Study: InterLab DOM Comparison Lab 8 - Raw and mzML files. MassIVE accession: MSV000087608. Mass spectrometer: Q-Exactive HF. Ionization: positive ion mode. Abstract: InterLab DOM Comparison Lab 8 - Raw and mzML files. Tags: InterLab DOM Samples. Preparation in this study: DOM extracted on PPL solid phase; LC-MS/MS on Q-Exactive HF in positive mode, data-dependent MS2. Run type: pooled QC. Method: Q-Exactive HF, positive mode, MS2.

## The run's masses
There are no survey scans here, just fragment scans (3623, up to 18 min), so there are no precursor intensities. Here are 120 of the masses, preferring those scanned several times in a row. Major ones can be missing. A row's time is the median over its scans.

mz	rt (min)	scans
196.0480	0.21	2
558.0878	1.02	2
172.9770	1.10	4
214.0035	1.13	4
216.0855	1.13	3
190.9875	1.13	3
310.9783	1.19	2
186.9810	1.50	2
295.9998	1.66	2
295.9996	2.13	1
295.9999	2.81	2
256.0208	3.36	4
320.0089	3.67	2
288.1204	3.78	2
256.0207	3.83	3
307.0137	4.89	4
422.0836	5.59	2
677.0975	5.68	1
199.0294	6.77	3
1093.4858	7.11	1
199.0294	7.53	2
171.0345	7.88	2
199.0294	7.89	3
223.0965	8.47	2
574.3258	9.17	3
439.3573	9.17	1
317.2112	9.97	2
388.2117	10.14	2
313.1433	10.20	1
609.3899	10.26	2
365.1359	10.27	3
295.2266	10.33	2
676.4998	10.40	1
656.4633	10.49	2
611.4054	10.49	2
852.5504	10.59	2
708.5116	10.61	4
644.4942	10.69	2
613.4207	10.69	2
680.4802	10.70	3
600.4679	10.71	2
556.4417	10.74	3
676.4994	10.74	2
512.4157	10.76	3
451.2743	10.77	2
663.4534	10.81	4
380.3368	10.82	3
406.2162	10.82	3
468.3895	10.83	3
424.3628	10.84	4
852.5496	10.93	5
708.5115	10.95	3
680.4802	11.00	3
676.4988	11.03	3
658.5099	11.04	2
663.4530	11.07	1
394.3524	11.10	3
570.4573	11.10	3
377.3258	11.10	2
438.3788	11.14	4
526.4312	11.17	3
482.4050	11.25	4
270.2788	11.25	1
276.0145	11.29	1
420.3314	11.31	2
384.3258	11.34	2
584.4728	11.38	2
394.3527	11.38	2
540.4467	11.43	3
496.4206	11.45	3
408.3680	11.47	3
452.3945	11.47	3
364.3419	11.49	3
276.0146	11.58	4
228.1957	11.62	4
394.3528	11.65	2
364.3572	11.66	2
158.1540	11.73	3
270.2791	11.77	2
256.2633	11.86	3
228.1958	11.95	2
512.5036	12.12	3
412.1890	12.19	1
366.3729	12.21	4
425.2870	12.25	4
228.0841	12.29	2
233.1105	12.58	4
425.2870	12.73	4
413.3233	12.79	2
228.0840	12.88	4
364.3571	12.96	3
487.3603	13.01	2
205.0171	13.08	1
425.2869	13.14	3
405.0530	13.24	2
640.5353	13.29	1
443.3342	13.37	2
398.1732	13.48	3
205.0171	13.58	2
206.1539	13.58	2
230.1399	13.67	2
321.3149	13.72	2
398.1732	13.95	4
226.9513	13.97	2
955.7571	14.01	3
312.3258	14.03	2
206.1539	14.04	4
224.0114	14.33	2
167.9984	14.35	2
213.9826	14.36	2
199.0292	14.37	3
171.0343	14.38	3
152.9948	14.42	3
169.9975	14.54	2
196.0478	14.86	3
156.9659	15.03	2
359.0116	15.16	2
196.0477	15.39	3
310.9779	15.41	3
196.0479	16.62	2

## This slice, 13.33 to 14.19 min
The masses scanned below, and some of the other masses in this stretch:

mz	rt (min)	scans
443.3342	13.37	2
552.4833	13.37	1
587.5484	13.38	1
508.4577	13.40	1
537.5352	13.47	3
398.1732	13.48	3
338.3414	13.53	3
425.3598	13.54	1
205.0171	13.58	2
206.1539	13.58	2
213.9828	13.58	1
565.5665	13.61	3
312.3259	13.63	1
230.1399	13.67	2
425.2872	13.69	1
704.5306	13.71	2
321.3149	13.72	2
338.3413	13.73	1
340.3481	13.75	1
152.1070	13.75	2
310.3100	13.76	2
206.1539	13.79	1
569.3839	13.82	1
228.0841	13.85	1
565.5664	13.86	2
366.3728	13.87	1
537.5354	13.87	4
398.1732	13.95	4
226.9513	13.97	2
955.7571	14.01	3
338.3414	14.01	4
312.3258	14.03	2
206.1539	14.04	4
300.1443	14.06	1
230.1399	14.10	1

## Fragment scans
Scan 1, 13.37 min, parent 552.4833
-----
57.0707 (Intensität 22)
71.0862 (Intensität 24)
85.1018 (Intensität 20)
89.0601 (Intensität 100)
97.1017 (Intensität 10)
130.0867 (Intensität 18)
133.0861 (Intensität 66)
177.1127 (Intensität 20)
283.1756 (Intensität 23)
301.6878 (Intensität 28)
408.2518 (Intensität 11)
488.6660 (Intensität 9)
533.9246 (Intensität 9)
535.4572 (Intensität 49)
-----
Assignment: Losses from the precursor: NH3 to 535.4572. Tentatively CCCCCCCCCCCCCCCCCCOCCOCCOCCOCCOCCOCCO or a related isomer (C30H62O7, [M+NH4]+). Class: Organooxygen compounds.

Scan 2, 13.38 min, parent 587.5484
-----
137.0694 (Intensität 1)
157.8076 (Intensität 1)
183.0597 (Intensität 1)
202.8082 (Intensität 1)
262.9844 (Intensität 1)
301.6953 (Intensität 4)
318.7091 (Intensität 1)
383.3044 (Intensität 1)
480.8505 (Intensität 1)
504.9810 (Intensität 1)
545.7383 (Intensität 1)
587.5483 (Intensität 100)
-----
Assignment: Ion formula C36H72N2NaO2+; adduct and structure open. This ion alone may not settle the call.

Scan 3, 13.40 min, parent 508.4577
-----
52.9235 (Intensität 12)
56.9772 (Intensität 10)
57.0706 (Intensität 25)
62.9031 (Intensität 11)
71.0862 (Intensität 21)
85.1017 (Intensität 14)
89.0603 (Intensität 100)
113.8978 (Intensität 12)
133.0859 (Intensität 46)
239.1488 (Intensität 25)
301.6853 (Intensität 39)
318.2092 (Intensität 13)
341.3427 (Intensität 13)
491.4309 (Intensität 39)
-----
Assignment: C28H62NO6+; most likely C28H58O6 as [M+NH4]+. No structure assigned. Class: Organooxygen compounds.
Ranked candidates for C28H58O6 [M+NH4]+: 2-[2-[2-[2-(2-octadecoxyethoxy)ethoxy]ethoxy]ethoxy]ethanol, CCCCCCCCCCCCCCCCCCOCCOCCOCCOCCOCCO 48%; something else 52%

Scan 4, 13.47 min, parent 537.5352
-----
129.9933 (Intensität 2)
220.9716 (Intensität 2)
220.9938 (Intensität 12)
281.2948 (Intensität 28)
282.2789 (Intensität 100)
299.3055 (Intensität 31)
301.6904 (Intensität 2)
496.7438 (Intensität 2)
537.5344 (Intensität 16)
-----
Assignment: Ion formula C34H69N2O2+; adduct and structure open.

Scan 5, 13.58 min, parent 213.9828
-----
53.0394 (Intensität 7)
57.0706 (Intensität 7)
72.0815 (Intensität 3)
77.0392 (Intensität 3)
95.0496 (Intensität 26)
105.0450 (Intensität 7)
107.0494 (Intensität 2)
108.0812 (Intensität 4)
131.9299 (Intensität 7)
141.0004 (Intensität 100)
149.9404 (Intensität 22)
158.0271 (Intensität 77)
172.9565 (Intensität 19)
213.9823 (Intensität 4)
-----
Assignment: Unassigned.

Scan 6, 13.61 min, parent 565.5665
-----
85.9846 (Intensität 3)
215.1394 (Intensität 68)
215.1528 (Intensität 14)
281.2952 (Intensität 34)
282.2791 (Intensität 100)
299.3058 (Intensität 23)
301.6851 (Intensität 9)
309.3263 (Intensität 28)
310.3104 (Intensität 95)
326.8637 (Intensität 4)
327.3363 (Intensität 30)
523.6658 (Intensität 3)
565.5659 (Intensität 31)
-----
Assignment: Tentatively N-[2-(hexadecanoylamino)ethyl]octadecanamide, CCCCCCCCCCCCCCCCCC(=O)NCCNC(=O)CCCCCCCCCCCCCCC or a related isomer (C36H72N2O2, [M+H]+).

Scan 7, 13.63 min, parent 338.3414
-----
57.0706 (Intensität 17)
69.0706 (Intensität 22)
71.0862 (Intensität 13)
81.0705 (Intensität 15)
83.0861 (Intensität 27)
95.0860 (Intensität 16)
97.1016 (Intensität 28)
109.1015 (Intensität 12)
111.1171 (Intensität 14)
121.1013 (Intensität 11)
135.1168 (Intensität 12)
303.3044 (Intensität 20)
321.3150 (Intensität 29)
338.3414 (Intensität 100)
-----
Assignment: Losses from the precursor: NH3 to 321.3150, H2O + NH3 to 303.3044. C22H44NO+; most likely C22H43NO as [M+H]+. No structure assigned. Class: Fatty Acyls.

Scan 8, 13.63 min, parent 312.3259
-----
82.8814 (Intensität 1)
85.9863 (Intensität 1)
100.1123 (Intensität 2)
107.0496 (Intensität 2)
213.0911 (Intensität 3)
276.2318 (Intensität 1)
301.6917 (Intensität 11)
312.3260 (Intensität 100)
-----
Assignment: No annotation.

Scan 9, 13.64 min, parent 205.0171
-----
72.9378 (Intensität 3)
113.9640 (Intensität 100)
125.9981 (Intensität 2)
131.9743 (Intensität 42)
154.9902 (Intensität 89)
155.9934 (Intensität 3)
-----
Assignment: Probably not a sample metabolite as such: iron adduct ion, FeC7H9N4+.

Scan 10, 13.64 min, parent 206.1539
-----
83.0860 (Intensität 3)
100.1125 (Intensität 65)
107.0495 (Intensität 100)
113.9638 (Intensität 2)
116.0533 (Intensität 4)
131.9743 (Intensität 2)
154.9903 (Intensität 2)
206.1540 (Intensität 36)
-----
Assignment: C13H20NO+; most likely C13H19NO as [M+H]+. No structure assigned. Class: Phenols.
Ranked candidates for C13H19NO [M+H]+: 2-[(cyclohexylamino)methyl]phenol, Oc1ccccc1CNC1CCCCC1 46%; something else 54%

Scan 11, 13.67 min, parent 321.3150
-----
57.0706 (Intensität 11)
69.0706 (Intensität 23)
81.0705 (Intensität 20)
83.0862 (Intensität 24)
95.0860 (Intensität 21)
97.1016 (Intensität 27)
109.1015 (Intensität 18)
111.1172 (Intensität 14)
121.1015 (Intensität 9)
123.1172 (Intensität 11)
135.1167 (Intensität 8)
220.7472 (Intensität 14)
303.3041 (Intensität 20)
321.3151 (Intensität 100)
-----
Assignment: Ion formula C22H41O+; adduct and structure open. Class: Fatty Acyls.

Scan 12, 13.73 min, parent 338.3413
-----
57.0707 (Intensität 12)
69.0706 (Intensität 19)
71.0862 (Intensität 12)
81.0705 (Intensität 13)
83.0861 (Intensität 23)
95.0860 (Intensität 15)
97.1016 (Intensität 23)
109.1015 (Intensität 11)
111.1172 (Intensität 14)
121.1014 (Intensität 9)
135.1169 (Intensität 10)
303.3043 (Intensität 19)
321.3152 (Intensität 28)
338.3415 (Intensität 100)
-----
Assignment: Losses from the precursor: NH3 to 321.3152, H2O + NH3 to 303.3043. C22H44NO+; most likely C22H43NO as [M+H]+. No structure assigned. Class: Fatty Acyls.

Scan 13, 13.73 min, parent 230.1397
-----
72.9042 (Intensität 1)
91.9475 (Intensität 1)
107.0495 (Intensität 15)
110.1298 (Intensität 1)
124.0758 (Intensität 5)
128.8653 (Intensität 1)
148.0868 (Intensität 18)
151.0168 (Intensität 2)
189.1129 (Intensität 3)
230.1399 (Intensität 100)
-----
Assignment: No confident match or formula.

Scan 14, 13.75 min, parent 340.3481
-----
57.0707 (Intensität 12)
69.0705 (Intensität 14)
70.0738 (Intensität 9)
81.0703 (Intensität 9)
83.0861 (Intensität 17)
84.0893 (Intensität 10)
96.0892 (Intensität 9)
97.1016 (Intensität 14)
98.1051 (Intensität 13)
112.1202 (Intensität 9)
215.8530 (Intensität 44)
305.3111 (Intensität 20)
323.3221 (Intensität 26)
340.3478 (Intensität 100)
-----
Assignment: Losses from the precursor: NH3 to 323.3221, H2O + NH3 to 305.3111. Ion formula C22H44NO+; adduct and structure open. What was isolated is the M+2 isotope of that ion.

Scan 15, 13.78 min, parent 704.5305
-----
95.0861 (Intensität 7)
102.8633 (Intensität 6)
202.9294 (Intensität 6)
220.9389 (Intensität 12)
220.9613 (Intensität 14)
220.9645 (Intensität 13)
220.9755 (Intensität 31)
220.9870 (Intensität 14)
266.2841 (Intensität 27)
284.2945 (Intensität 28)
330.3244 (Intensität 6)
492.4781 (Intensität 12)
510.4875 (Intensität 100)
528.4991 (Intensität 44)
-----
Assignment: Losses from the precursor: C6H8O6 to 528.4991. Ion formula C38H74NO10+; adduct and structure open.

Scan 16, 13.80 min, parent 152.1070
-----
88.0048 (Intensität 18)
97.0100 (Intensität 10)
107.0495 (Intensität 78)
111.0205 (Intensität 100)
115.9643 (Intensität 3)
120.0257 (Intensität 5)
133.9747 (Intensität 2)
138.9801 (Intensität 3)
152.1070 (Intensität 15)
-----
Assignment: Losses from the precursor: C2H7N to 107.0495. Ion formula probably C9H14NO+. Some main peaks are unassigned, so the spectrum may be mixed.

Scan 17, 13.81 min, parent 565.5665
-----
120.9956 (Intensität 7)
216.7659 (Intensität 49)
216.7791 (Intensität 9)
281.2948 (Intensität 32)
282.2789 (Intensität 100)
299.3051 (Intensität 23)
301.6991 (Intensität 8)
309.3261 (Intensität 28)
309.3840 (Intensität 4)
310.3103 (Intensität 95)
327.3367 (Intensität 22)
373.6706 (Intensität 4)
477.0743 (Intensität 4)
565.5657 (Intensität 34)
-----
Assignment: Tentatively N-[2-(hexadecanoylamino)ethyl]octadecanamide, CCCCCCCCCCCCCCCCCC(=O)NCCNC(=O)CCCCCCCCCCCCCCC or a related isomer (C36H72N2O2, [M+H]+).

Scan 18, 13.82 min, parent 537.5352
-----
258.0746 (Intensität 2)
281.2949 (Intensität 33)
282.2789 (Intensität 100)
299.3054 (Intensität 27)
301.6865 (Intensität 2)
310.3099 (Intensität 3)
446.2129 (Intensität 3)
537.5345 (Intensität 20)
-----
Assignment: Ion formula C34H69N2O2+; adduct and structure open.

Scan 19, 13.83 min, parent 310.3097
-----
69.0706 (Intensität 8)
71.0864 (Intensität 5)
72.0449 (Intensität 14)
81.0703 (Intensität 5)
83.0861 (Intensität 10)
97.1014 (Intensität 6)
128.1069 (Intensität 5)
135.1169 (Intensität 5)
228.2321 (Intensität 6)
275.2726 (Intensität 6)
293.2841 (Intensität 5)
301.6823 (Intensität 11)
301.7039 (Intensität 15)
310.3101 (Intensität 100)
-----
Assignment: Losses from the precursor: NH3 to 293.2841, H2O + NH3 to 275.2726. Ion formula C20H40NO+; adduct and structure open. May be an in-source fragment.

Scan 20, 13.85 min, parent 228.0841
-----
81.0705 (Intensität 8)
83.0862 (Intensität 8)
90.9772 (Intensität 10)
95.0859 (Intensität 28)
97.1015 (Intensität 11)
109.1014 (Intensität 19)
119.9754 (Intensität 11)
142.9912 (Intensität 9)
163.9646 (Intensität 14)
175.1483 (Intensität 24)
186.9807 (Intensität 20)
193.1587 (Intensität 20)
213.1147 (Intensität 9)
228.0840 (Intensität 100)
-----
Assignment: No confident match or formula.

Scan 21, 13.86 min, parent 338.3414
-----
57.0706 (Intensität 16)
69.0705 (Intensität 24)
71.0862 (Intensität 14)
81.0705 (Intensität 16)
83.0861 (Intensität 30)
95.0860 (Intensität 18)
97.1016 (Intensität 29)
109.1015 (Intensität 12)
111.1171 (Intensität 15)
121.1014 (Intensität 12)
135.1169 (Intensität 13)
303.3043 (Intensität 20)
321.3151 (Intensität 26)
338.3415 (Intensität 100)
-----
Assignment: Losses from the precursor: NH3 to 321.3151, H2O + NH3 to 303.3043. C22H44NO+; most likely C22H43NO as [M+H]+. No structure assigned. Class: Fatty Acyls.

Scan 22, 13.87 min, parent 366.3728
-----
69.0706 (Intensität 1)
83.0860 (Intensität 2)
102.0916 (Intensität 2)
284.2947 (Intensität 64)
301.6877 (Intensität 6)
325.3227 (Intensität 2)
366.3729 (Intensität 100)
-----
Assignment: Likely N-cyclohexyloctadecanamide, CCCCCCCCCCCCCCCCCC(=O)NC1CCCCC1 or a close isomer (C24H47NO, [M+H]+).

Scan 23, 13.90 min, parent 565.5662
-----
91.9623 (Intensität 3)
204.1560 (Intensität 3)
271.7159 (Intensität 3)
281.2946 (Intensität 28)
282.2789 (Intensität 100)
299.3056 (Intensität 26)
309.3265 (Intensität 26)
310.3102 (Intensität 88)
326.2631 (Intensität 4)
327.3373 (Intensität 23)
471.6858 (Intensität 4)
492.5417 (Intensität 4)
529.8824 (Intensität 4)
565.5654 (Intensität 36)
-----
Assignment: Likely N-[2-(hexadecanoylamino)ethyl]octadecanamide, CCCCCCCCCCCCCCCCCC(=O)NCCNC(=O)CCCCCCCCCCCCCCC or a close isomer (C36H72N2O2, [M+H]+). Class: Fatty Acyls.

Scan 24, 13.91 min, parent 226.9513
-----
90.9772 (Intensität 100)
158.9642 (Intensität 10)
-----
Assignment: Likely salt cluster ion.

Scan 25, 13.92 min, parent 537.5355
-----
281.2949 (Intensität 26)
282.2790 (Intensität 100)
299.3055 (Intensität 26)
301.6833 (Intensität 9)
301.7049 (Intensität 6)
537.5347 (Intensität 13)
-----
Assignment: Likely N-[2-(hexadecanoylamino)ethyl]hexadecanamide, CCCCCCCCCCCCCCCC(=O)NCCNC(=O)CCCCCCCCCCCCCCC or a close isomer (C34H68N2O2, [M+H]+). Class: Fatty Acyls.

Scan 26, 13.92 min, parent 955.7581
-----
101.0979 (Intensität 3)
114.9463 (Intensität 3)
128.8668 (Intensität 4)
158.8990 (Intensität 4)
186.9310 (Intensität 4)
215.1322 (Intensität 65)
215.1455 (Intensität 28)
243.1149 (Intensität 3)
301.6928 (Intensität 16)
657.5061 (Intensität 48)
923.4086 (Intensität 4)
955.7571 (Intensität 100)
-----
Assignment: Ion formula C57H104NaO9+; adduct and structure open. A better scan would help confirm this.

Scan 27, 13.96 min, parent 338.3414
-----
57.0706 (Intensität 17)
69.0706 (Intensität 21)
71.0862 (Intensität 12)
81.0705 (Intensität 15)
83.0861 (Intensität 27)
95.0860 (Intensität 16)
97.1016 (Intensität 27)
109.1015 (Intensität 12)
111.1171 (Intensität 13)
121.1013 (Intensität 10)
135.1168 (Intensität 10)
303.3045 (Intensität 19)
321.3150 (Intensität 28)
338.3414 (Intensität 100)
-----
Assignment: Losses from the precursor: NH3 to 321.3150, H2O + NH3 to 303.3045. Ion formula C22H44NO+; adduct and structure open. Class: Fatty Acyls.

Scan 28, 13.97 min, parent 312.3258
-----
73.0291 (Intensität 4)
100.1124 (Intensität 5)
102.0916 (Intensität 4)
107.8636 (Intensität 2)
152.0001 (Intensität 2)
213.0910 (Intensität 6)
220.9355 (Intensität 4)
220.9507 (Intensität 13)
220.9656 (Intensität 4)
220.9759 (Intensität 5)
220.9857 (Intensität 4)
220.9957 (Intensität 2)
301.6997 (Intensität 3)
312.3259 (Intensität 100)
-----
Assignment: Ion formula probably C20H42NO+. A better scan would help confirm this.

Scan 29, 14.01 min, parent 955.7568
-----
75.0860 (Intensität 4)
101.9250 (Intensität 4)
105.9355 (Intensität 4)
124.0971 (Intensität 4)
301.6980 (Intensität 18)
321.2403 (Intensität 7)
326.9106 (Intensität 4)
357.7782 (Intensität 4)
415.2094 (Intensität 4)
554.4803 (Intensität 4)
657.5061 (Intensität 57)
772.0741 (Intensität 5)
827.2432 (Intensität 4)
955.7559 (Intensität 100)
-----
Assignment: Ion formula probably C57H104NaO9+.

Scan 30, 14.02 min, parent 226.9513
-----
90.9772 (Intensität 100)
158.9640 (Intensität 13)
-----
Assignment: Likely salt cluster ion.

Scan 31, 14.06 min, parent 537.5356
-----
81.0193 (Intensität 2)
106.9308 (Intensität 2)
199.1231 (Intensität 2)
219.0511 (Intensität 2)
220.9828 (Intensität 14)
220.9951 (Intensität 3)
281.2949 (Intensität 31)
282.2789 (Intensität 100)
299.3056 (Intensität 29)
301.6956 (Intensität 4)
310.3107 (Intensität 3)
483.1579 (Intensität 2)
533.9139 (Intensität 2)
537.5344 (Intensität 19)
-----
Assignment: Likely N-[2-(hexadecanoylamino)ethyl]hexadecanamide, CCCCCCCCCCCCCCCC(=O)NCCNC(=O)CCCCCCCCCCCCCCC or a close isomer (C34H68N2O2, [M+H]+). Class: Fatty Acyls.

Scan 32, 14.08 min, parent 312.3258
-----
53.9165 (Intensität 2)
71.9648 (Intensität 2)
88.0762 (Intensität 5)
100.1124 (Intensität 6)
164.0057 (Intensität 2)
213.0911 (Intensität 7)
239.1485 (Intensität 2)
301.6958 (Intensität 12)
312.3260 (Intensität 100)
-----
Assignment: Ion formula probably C20H42NO+. A better scan would help confirm this.

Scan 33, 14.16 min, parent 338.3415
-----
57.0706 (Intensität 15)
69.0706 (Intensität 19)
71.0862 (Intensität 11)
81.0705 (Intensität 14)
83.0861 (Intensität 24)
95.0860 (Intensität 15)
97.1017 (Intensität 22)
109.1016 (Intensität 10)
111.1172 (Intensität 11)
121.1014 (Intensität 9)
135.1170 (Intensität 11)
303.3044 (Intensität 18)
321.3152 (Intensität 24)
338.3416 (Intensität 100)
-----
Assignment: Losses from the precursor: NH3 to 321.3152, H2O + NH3 to 303.3044. C22H44NO+; most likely C22H43NO as [M+H]+. No structure assigned. Class: Fatty Acyls.

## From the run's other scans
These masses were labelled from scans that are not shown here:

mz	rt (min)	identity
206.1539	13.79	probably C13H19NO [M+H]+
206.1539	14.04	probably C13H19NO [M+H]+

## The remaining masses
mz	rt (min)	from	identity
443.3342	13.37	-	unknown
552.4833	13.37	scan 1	tentatively CCCCCCCCCCCCCCCCCCOCCOCCOCCOCCOCCOCCO or an isomer, C30H62O7 [M+NH4]+, usually a lab contaminant
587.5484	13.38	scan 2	probably C36H72N2NaO2+
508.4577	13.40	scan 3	probably C28H58O6 [M+NH4]+
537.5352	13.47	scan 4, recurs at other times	probably C34H69N2O2+ (perhaps background, or a peak's tail)
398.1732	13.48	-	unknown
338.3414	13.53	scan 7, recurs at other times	probably C22H43NO [M+H]+ (perhaps background, or a peak's tail)
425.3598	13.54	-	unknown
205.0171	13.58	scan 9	probably an iron adduct ion
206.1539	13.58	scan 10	probably C13H19NO [M+H]+
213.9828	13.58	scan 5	unknown
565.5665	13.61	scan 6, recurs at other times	tentatively N-[2-(hexadecanoylamino)ethyl]octadecanamide or an isomer, C36H72N2O2 [M+H]+, usually a lab contaminant (perhaps background, or a peak's tail)
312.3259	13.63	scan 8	unknown
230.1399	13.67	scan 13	unknown
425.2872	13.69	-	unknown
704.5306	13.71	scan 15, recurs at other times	probably C38H74NO10+ (perhaps background, or a peak's tail)
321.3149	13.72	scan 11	C22H41O+
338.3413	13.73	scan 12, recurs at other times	probably C22H43NO [M+H]+ (perhaps background, or a peak's tail)
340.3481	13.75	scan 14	perhaps an isotope peak of C22H44NO+
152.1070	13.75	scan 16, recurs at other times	tentatively C9H14NO+ (the spectrum may be mixed) (perhaps background, or a peak's tail)
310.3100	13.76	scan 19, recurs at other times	C20H40NO+ (perhaps background, or a peak's tail)
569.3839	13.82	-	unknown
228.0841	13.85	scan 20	unknown
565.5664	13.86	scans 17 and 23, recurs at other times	likely N-[2-(hexadecanoylamino)ethyl]octadecanamide or an isomer, C36H72N2O2 [M+H]+, usually a lab contaminant (perhaps background, or a peak's tail)
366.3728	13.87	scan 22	likely N-cyclohexyloctadecanamide or an isomer, C24H47NO [M+H]+, usually a lab contaminant
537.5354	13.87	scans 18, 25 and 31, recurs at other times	likely N-[2-(hexadecanoylamino)ethyl]hexadecanamide or an isomer, C34H68N2O2 [M+H]+, usually a lab contaminant (perhaps background, or a peak's tail)
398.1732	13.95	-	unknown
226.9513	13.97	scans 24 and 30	probably a salt cluster ion
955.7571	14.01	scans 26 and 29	probably C57H104NaO9+
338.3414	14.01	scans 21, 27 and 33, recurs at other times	probably C22H43NO [M+H]+ (perhaps background, or a peak's tail)
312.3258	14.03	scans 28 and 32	tentatively C20H42NO+
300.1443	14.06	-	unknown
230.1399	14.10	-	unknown